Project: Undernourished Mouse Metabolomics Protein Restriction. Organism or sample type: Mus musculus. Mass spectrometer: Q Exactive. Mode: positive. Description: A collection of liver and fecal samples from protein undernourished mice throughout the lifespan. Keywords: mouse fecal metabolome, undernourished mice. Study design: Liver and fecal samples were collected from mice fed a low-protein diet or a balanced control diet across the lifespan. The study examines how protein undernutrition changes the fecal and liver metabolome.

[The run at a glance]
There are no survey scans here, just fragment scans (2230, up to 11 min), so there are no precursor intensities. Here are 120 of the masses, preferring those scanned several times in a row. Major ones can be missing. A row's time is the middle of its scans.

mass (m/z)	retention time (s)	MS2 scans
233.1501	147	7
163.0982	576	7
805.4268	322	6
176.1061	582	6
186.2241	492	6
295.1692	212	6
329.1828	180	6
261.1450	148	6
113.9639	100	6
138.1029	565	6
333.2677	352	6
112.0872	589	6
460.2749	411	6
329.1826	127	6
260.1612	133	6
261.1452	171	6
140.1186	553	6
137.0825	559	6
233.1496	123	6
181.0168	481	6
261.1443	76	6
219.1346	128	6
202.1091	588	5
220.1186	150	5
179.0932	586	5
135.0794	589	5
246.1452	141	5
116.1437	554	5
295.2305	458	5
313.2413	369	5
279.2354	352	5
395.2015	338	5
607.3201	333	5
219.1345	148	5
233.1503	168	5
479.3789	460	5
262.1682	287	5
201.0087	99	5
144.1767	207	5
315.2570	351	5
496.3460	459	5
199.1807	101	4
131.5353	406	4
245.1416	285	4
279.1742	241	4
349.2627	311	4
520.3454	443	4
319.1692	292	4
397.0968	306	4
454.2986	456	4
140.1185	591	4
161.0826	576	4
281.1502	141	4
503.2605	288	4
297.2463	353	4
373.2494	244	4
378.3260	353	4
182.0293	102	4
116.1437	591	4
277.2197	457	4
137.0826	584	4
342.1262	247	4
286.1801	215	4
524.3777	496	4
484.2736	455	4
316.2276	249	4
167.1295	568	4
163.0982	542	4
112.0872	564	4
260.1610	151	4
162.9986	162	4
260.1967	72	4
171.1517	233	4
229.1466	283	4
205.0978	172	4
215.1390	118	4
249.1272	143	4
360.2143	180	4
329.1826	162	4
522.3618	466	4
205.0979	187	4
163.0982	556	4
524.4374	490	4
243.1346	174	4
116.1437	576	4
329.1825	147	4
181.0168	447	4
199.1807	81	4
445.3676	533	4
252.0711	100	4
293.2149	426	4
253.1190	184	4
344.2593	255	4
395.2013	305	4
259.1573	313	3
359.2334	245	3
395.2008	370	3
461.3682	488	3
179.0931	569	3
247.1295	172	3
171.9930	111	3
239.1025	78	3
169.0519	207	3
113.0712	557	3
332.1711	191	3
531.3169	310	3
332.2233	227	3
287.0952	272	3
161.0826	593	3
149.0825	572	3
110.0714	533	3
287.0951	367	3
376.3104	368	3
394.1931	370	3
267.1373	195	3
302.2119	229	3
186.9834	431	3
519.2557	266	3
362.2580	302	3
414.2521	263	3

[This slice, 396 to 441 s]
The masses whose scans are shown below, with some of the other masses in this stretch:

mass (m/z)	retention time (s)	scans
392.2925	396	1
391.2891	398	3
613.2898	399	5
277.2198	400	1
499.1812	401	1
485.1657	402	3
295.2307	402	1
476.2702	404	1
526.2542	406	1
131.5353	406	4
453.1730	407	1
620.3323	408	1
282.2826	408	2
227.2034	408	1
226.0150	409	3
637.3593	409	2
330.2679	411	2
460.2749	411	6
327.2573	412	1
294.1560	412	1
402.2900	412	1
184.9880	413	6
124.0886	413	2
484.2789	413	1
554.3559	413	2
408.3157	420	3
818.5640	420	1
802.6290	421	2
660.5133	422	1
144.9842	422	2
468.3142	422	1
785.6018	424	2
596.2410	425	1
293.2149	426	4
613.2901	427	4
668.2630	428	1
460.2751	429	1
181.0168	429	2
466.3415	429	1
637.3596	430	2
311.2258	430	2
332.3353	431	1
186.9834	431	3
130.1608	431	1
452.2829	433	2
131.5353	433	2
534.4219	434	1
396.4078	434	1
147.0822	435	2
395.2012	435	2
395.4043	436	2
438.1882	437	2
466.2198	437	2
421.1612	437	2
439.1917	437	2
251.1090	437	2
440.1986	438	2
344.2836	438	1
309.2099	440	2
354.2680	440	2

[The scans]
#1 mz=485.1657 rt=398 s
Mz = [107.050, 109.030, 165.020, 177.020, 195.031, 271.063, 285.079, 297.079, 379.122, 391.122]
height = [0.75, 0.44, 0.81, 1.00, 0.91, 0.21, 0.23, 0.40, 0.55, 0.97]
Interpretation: Ion C29H25O7+, likely [M+H]+ of C29H24O7; structure open. A better scan would help confirm this. (p = 0.81).
Peaks: m/z 391.122 C23H19O6+; m/z 379.122 C22H19O6+; m/z 297.079 C17H13O5+; m/z 109.030 C6H5O2+; m/z 107.050 C7H7O+

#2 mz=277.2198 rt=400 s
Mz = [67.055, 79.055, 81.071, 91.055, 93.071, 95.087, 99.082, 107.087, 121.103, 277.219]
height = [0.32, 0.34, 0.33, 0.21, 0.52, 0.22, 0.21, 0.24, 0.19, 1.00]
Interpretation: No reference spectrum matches. Tentative formulas, best first: C15H33O2S+, score 0.17. By mass alone: 121.103 C9H13+, 107.087 C8H11+, 99.082 C6H11O+, 95.087 C7H11+, 93.071 C7H9+, 81.071 C6H9+, 79.055 C6H7+, 67.055 C5H7+.

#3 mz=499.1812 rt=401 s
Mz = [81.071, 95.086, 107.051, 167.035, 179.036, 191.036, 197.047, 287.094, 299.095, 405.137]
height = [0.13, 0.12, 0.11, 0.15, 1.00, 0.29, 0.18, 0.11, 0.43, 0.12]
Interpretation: Ion formula C30H27O7+; adduct and structure open. A better scan would help confirm this. Much of the strong signal is not assigned to this ion.

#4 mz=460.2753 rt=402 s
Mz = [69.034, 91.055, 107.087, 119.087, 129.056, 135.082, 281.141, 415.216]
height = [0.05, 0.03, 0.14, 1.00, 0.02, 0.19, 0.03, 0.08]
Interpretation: Tentative composition C26H38NO6+. A better scan would help confirm this. (p = 0.64).
Peaks: m/z 415.216 C24H31O6+; m/z 135.082 C9H11O+; m/z 119.087 C9H11+; m/z 107.087 C8H11+; m/z 69.034 C4H5O+

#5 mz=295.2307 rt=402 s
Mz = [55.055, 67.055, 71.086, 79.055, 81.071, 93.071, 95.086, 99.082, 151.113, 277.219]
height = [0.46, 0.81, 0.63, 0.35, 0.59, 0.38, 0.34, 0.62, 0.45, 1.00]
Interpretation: Ion formula C18H31O3+; adduct and structure open. (p = 1.00).
Peaks: m/z 151.113 C10H15O+; m/z 99.082 C6H11O+; m/z 95.086 C7H11+; m/z 93.071 C7H9+; m/z 81.071 C6H9+; m/z 79.055 C6H7+; m/z 71.086 C5H11+; m/z 67.055 C5H7+; m/z 55.055 C4H7+

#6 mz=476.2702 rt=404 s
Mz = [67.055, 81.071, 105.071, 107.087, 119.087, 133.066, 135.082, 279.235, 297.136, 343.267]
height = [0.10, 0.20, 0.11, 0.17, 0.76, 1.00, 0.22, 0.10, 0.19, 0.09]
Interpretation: Tentative composition C26H38NO7+. A better scan would help confirm this. (p = 0.64).
Peaks: m/z 133.066 C9H9O+; m/z 119.087 C9H11+; m/z 107.087 C8H11+; m/z 105.071 C8H9+; m/z 81.071 C6H9+; m/z 67.055 C5H7+

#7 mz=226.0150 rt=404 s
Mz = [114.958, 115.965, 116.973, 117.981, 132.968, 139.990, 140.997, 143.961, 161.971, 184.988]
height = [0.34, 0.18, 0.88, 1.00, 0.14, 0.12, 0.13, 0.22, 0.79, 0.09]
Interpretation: Likely inorganic or metal-containing ion. (p = 0.80)

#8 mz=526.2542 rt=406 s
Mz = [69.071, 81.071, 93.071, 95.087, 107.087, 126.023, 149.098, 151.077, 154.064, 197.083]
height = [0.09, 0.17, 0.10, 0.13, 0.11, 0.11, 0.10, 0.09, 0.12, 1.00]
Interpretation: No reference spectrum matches. Formula: undetermined. By mass alone: 107.087 C8H11+, 95.087 C7H11+, 93.071 C7H9+, 81.071 C6H9+, 69.071 C5H9+.

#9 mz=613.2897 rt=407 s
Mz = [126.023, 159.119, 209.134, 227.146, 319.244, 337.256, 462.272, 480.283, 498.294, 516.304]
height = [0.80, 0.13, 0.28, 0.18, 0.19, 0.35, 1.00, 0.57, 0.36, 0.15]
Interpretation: Tentatively 3-Sulfocholyltaurine, CC(CCC(=O)NCCS(=O)(=O)O)C1CCC2C3C(O)CC4CC(OS(=O)(=O)O)CCC4(C)C3CC(O)C12C or a related isomer (C26H45NO10S2, [M+NH4]+). (p = 0.52).
Peaks: m/z 498.294 C23H48NO6S2+; m/z 227.146 C13H23OS+; m/z 159.119 C9H19S+; m/z 126.023 C2H8NO3S+
Candidates for C26H45NO10S2 [M+NH4]+, with the chance of each: 3-Sulfocholyltaurine, CC(CCC(=O)NCCS(=O)(=O)O)C1CCC2C3C(O)CC4CC(OS(=O)(=O)O)CCC4(C)C3CC(O)C12C 0.26; CC(CCC(=O)NCCS(=O)(=O)O)C1CCC2C3C(OS(=O)(=O)O)CC4CC(O)CCC4(C)C3CC(O)C12C 0.16; not listed 0.58

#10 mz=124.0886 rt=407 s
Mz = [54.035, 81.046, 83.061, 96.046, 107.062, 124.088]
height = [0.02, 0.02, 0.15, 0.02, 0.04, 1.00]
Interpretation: Ion formula C6H10N3+; adduct and structure open. (p = 0.91).
Peaks: m/z 124.088 C6H10N3+ precursor; m/z 107.062 C6H7N2+; m/z 83.061 C4H7N2+; m/z 81.046 C4H5N2+; m/z 54.035 C3H4N+

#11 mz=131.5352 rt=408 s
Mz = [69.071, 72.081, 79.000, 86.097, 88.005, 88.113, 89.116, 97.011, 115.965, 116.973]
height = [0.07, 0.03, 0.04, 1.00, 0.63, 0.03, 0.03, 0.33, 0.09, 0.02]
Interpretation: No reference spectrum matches. Formula: undetermined.

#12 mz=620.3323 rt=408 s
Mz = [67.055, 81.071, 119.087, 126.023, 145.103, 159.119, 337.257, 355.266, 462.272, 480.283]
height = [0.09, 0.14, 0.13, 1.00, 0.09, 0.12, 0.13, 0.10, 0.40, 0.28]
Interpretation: Tentative composition C33H50NO8S+. This ion alone may not settle the call. (p = 0.82).
Peaks: m/z 462.272 C26H40NO4S+; m/z 159.119 C9H19S+; m/z 145.103 C8H17S+; m/z 126.023 C2H8NO3S+; m/z 119.087 C9H11+; m/z 81.071 C6H9+; m/z 67.055 C5H7+

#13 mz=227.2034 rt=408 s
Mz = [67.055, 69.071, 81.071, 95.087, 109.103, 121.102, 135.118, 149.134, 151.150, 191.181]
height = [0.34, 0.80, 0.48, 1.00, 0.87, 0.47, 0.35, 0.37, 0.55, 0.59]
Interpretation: Tentative composition C14H27O2+. A better scan would help confirm this. (p = 0.67).
Peaks: m/z 191.181 C14H23+; m/z 121.102 C9H13+; m/z 109.103 C8H13+; m/z 95.087 C7H11+; m/z 81.071 C6H9+; m/z 69.071 C5H9+; m/z 67.055 C5H7+

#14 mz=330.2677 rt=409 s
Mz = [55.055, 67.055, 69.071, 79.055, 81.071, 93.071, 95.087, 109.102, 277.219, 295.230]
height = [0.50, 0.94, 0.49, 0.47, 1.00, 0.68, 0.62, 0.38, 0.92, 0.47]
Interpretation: Ion formula C18H36NO4+; adduct and structure open. A better scan would help confirm this. (p = 0.90).
Peaks: m/z 109.102 C8H13+; m/z 95.087 C7H11+; m/z 93.071 C7H9+; m/z 81.071 C6H9+; m/z 79.055 C6H7+; m/z 69.071 C5H9+; m/z 67.055 C5H7+; m/z 55.055 C4H7+

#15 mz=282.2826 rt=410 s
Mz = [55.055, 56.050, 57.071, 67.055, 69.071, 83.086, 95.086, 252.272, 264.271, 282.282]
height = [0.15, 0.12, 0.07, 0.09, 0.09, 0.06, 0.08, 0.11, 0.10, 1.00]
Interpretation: Tentative composition C18H36NO+. A better scan would help confirm this. (p = 0.78).
Peaks: m/z 282.282 C18H36NO+ precursor; m/z 264.271 C18H34N+; m/z 95.086 C7H11+; m/z 83.086 C6H11+; m/z 69.071 C5H9+; m/z 67.055 C5H7+; m/z 57.071 C4H9+; m/z 56.050 C3H6N+; m/z 55.055 C4H7+

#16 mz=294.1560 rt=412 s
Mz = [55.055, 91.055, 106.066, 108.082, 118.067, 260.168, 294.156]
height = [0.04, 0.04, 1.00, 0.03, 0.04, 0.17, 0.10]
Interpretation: Ion C16H24NO2S+, likely [M+H]+ of C16H23NO2S; structure open. A better scan would help confirm this. (p = 0.79).
Peaks: m/z 294.156 C16H24NO2S+ precursor; m/z 106.066 C7H8N+; m/z 91.055 C7H7+

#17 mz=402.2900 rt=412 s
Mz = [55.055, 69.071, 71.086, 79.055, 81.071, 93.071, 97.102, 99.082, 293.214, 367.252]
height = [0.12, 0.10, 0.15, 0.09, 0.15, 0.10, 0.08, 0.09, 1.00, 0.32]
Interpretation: A weak lead: MG 18:3;O2, C21H36O6, [M+NH4]+. A better scan would help confirm this. (p = 0.55).
Peaks: m/z 367.252 C21H35O5+; m/z 293.214 C18H29O3+; m/z 99.082 C6H11O+; m/z 97.102 C7H13+; m/z 93.071 C7H9+; m/z 81.071 C6H9+; m/z 79.055 C6H7+; m/z 71.086 C5H11+; m/z 69.071 C5H9+; m/z 55.055 C4H7+

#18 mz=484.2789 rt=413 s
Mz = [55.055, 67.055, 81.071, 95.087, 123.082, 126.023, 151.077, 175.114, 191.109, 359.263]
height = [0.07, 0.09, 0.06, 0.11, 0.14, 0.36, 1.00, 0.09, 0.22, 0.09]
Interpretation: Tentative composition C25H42NO6S+. A better scan would help confirm this. Much of the strong signal is not assigned to this ion.

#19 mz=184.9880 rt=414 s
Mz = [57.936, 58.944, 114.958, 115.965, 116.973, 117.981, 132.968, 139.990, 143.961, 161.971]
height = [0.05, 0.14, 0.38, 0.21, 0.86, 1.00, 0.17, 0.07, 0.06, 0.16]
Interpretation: Likely inorganic or metal-containing ion. (p = 0.80)

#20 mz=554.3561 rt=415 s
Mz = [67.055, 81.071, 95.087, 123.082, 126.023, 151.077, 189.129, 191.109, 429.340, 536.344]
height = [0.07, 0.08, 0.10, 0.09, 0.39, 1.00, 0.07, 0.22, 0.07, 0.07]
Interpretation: Tentative composition C30H52NO6S+. A better scan would help confirm this. (p = 0.58).
Peaks: m/z 536.344 C30H50NO5S+; m/z 191.109 C9H19O2S+; m/z 151.077 C6H15O2S+; m/z 126.023 C2H8NO3S+; m/z 123.082 C8H11O+; m/z 95.087 C7H11+; m/z 81.071 C6H9+; m/z 67.055 C5H7+
Candidates for C30H51NO6S [M+H]+, with the chance of each: Cc1c(O)cc2c(c1C)OC(C)(CCCC(C)CCCC(C)CCCC(C)C(=O)NCCS(=O)(=O)O)CC2 (in silico) 0.11; not listed 0.89

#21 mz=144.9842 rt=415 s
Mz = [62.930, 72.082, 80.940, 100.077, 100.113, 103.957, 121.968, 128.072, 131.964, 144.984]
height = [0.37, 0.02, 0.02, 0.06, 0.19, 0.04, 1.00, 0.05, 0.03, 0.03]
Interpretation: Likely inorganic or metal-containing ion. (p = 0.80)

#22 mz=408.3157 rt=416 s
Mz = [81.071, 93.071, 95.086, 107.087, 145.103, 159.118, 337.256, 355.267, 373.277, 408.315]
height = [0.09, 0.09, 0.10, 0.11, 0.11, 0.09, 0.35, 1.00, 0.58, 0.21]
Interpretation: Tentative composition C24H42NO4+. A better scan would help confirm this. (p = 0.73).
Peaks: m/z 408.315 C24H42NO4+ precursor; m/z 373.277 C24H37O3+; m/z 355.267 C24H35O2+; m/z 337.256 C24H33O+; m/z 159.118 C12H15+; m/z 107.087 C8H11+; m/z 95.086 C7H11+; m/z 93.071 C7H9+; m/z 81.071 C6H9+
Candidates for C24H38O4 [M+NH4]+, with the chance of each: Apocholic acid, CC(CCC(=O)O)C1CCC2=C3CCC4CC(O)CCC4(C)C3CC(O)C21C 0.22; 7alpha-hydroxy-3-oxo-5beta-cholan-24-oate, CC(CCC(=O)O)C1CCC2C3C(O)CC4CC(=O)CCC4(C)C3CCC12C 0.07; not listed 0.71

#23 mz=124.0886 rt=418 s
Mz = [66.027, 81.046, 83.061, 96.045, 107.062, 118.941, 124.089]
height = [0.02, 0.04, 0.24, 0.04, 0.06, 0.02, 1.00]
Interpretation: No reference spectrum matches. Formula: undetermined. Neutral losses: NH3 to 107.062. By mass alone: 83.061 C4H7N2+, 81.046 C4H5N2+.

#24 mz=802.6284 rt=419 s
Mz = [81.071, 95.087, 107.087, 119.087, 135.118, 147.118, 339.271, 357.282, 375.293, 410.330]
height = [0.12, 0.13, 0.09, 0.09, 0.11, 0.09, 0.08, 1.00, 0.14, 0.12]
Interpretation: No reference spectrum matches. Formula: undetermined. By mass alone: 135.118 C10H15+, 107.087 C8H11+, 95.087 C7H11+, 81.071 C6H9+.

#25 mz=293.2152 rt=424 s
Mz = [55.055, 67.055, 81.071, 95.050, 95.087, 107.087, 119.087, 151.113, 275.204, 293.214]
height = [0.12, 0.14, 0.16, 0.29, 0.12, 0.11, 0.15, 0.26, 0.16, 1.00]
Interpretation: Ion formula C18H29O3+; adduct and structure open. (p = 1.00). Class: Fatty Acyls.
Peaks: m/z 293.214 C18H29O3+ precursor; m/z 151.113 C10H15O+; m/z 119.087 C9H11+; m/z 107.087 C8H11+; m/z 95.087 C7H11+; m/z 95.050 C6H7O+; m/z 81.071 C6H9+; m/z 67.055 C5H7+; m/z 55.055 C4H7+

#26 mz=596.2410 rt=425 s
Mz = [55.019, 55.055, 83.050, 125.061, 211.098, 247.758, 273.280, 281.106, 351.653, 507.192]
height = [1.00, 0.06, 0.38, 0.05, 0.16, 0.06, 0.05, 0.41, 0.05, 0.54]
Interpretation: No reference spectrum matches. Formula: undetermined. By mass alone: 55.055 C4H7+, 55.019 C3H3O+.

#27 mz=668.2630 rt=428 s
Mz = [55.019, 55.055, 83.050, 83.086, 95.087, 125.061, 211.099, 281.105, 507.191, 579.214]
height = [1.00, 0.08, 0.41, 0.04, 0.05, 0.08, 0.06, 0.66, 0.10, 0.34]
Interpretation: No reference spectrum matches. Formula: undetermined. By mass alone: 125.061 C7H9O2+, 95.087 C7H11+, 55.055 C4H7+, 55.019 C3H3O+.

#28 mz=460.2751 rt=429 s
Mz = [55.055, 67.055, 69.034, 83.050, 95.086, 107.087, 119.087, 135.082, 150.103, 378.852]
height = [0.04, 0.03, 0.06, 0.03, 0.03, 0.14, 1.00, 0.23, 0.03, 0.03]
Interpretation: Tentative composition C26H38NO6+. A better scan would help confirm this. (p = 0.57).
Peaks: m/z 135.082 C9H11O+; m/z 119.087 C9H11+; m/z 107.087 C8H11+; m/z 69.034 C4H5O+

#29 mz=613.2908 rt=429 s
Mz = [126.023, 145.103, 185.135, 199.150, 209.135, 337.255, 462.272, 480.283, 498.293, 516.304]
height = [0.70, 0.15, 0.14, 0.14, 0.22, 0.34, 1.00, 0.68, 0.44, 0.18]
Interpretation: Tentatively 3-Sulfocholyltaurine, CC(CCC(=O)NCCS(=O)(=O)O)C1CCC2C3C(O)CC4CC(OS(=O)(=O)O)CCC4(C)C3CC(O)C12C or a related isomer (C26H45NO10S2, [M+NH4]+). (p = 0.52).
Peaks: m/z 498.293 C23H48NO6S2+; m/z 209.135 C13H21S+; m/z 199.150 C12H23S+; m/z 185.135 C11H21S+; m/z 126.023 C2H8NO3S+
Candidates for C26H45NO10S2 [M+NH4]+, with the chance of each: 3-Sulfocholyltaurine, CC(CCC(=O)NCCS(=O)(=O)O)C1CCC2C3C(O)CC4CC(OS(=O)(=O)O)CCC4(C)C3CC(O)C12C 0.26; CC(CCC(=O)NCCS(=O)(=O)O)C1CCC2C3C(OS(=O)(=O)O)CC4CC(O)CCC4(C)C3CC(O)C12C 0.16; not listed 0.58

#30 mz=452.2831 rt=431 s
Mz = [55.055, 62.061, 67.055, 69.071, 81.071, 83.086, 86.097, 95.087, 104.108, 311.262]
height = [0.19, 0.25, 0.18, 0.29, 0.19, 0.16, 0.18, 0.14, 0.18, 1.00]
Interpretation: Tentative composition C21H43NO7P+. A better scan would help confirm this. (p = 0.87).
Peaks: m/z 104.108 C5H14NO+; m/z 95.087 C7H11+; m/z 86.097 C5H12N+; m/z 83.086 C6H11+; m/z 81.071 C6H9+; m/z 69.071 C5H9+; m/z 67.055 C5H7+; m/z 62.061 C2H8NO+; m/z 55.055 C4H7+

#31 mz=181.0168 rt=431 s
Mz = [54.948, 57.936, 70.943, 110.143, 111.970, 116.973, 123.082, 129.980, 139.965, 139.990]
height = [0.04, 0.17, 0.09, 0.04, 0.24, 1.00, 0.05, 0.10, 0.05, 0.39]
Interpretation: Likely inorganic or metal-containing ion. (p = 0.80)

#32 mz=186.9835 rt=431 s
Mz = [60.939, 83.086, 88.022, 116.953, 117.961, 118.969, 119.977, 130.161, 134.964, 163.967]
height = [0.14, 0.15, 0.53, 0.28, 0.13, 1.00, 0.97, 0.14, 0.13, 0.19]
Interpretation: Likely inorganic or metal-containing ion. (p = 0.80)

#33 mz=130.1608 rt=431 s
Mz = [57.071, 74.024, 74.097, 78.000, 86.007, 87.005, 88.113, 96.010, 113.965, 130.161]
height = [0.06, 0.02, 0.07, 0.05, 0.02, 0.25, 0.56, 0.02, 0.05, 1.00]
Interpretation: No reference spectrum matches. Formula: undetermined. Neutral losses: C3H6 to 88.113, C4H8 to 74.097. By mass alone: 88.113 C5H14N+, 74.097 C4H12N+, 57.071 C4H9+.

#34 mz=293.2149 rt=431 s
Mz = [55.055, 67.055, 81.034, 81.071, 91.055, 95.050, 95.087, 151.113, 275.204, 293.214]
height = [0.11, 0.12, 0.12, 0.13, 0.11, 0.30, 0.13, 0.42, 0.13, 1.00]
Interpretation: Ion formula C18H29O3+; adduct and structure open. (p = 1.00).
Peaks: m/z 293.214 C18H29O3+ precursor; m/z 151.113 C10H15O+; m/z 95.087 C7H11+; m/z 95.050 C6H7O+; m/z 91.055 C7H7+; m/z 81.071 C6H9+; m/z 81.034 C5H5O+; m/z 67.055 C5H7+; m/z 55.055 C4H7+

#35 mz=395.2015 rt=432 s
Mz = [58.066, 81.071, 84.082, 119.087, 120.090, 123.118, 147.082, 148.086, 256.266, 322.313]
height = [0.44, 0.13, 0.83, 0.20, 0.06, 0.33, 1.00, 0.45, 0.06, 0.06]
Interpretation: Tentative composition C23H27N2O4+. (p = 0.62).
Peaks: m/z 123.118 C9H15+; m/z 119.087 C9H11+; m/z 84.082 C5H10N+; m/z 81.071 C6H9+; m/z 58.066 C3H8N+

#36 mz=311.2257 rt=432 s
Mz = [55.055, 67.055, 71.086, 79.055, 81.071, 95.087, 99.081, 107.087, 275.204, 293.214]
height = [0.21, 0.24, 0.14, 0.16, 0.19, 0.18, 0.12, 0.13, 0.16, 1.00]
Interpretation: Tentative composition C18H31O4+. A better scan would help confirm this. (p = 0.86).
Peaks: m/z 293.214 C18H29O3+; m/z 107.087 C8H11+; m/z 99.081 C6H11O+; m/z 95.087 C7H11+; m/z 81.071 C6H9+; m/z 79.055 C6H7+; m/z 71.086 C5H11+; m/z 67.055 C5H7+; m/z 55.055 C4H7+

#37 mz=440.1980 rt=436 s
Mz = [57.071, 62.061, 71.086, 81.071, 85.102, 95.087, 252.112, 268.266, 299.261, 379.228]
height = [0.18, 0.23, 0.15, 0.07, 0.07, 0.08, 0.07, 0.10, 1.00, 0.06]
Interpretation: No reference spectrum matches. Formula: undetermined. By mass alone: 95.087 C7H11+, 85.102 C6H13+, 81.071 C6H9+, 71.086 C5H11+, 62.061 C2H8NO+, 57.071 C4H9+.

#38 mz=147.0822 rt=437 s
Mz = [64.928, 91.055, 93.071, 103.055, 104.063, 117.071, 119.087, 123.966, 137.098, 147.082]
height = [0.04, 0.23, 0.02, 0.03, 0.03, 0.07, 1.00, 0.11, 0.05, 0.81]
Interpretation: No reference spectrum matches. Tentative formulas, best first: C10H11O+, score 0.58. Assuming C10H11O+: assigned product ions: 119.087 C9H11+, 117.071 C9H9+, 91.055 C7H7+. Neutral losses: CO to 119.087.

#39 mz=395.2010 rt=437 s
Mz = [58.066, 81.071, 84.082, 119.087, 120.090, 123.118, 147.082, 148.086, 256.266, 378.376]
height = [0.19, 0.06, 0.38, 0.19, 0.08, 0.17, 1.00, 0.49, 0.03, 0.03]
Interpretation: Tentative composition C23H27N2O4+. (p = 0.62).
Peaks: m/z 123.118 C9H15+; m/z 119.087 C9H11+; m/z 84.082 C5H10N+; m/z 81.071 C6H9+; m/z 58.066 C3H8N+

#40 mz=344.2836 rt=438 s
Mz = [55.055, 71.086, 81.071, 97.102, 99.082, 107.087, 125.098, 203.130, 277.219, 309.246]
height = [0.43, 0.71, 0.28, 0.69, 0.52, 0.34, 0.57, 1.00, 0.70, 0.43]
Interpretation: Ion C19H38NO4+, likely [M+NH4]+ of C19H34O4; structure open. (p = 0.89).
Peaks: m/z 277.219 C18H29O2+; m/z 125.098 C8H13O+; m/z 107.087 C8H11+; m/z 99.082 C6H11O+; m/z 97.102 C7H13+; m/z 81.071 C6H9+; m/z 71.086 C5H11+; m/z 55.055 C4H7+

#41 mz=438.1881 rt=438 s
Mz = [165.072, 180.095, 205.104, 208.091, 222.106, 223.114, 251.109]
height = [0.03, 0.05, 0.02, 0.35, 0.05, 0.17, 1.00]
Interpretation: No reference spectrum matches. Tentative formulas, best first: C21H32N3O3S2+, score 0.09.

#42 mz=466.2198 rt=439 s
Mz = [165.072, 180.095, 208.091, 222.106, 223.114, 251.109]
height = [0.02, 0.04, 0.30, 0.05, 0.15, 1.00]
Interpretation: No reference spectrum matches. Tentative formulas, best first: C20H37NO9P+, score 0.15.

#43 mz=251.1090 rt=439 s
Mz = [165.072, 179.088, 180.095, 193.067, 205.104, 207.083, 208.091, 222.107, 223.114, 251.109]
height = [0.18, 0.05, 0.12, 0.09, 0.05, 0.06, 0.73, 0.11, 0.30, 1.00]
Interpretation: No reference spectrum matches. Tentative formulas, best first: C14H19O2S+, score 0.20; C12H20NaO2S+, score 0.09. Neutral losses: CO to 223.114.

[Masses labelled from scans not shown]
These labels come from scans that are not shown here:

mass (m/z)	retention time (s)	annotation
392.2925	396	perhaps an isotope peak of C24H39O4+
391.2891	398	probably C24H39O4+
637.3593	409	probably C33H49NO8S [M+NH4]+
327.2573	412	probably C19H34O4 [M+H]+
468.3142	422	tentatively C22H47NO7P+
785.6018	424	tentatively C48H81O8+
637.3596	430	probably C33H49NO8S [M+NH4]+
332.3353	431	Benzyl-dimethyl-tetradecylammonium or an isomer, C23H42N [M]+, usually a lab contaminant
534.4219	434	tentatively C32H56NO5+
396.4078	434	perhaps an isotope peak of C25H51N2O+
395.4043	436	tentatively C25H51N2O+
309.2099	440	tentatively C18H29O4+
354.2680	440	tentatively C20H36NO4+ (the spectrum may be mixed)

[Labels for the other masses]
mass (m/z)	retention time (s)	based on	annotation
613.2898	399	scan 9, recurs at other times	tentatively 3-Sulfocholyltaurine or an isomer, C26H45NO10S2 [M+NH4]+ (perhaps background, or a peak's tail)
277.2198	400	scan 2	unassigned
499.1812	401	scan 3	probably C30H27O7+ (the spectrum may be mixed)
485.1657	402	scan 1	probably C29H24O7 [M+H]+
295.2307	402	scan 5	C18H31O3+
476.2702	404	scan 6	tentatively C26H38NO7+
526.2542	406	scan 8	unassigned
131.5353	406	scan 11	unassigned
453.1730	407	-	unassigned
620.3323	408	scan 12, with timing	probably [M+H]+ of the molecule that gives 637.3593 (C33H49NO8S)
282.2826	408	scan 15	tentatively C18H36NO+
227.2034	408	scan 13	tentatively C14H27O2+
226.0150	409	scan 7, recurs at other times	probably an inorganic or metal-containing ion (perhaps background, or a peak's tail)
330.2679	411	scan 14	probably C18H36NO4+
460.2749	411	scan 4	tentatively C26H38NO6+
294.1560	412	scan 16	probably C16H23NO2S [M+H]+
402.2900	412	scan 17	tentatively MG 18:3;O2, C21H36O6 [M+NH4]+
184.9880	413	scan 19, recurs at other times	probably an inorganic or metal-containing ion (perhaps background, or a peak's tail)
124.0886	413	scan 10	C6H10N3+
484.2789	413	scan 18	tentatively C25H42NO6S+ (the spectrum may be mixed)
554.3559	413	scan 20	tentatively C30H52NO6S+
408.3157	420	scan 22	tentatively C24H42NO4+
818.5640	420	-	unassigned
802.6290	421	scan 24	unassigned
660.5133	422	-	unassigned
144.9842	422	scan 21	probably an inorganic or metal-containing ion
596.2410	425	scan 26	unassigned
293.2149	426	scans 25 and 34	C18H29O3+
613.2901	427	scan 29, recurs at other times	tentatively 3-Sulfocholyltaurine or an isomer, C26H45NO10S2 [M+NH4]+ (perhaps background, or a peak's tail)
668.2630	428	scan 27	unassigned
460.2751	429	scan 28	tentatively C26H38NO6+
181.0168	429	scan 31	probably an inorganic or metal-containing ion
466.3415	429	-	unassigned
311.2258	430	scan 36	tentatively C18H31O4+
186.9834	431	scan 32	probably an inorganic or metal-containing ion
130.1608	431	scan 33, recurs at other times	unassigned (perhaps background, or a peak's tail)
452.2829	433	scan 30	tentatively C21H43NO7P+
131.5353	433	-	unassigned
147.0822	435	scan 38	unassigned
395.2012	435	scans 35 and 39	tentatively C23H27N2O4+
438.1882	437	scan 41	unassigned
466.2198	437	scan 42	unassigned
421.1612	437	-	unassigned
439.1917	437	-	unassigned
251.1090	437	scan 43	unassigned
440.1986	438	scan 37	unassigned
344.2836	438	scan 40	probably C19H34O4 [M+NH4]+

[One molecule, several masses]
- At 409 s, 2 masses probably come from one molecule, C33H49NO8S: 637.3593 [M+NH4]+ and 620.3323 [M+H]+.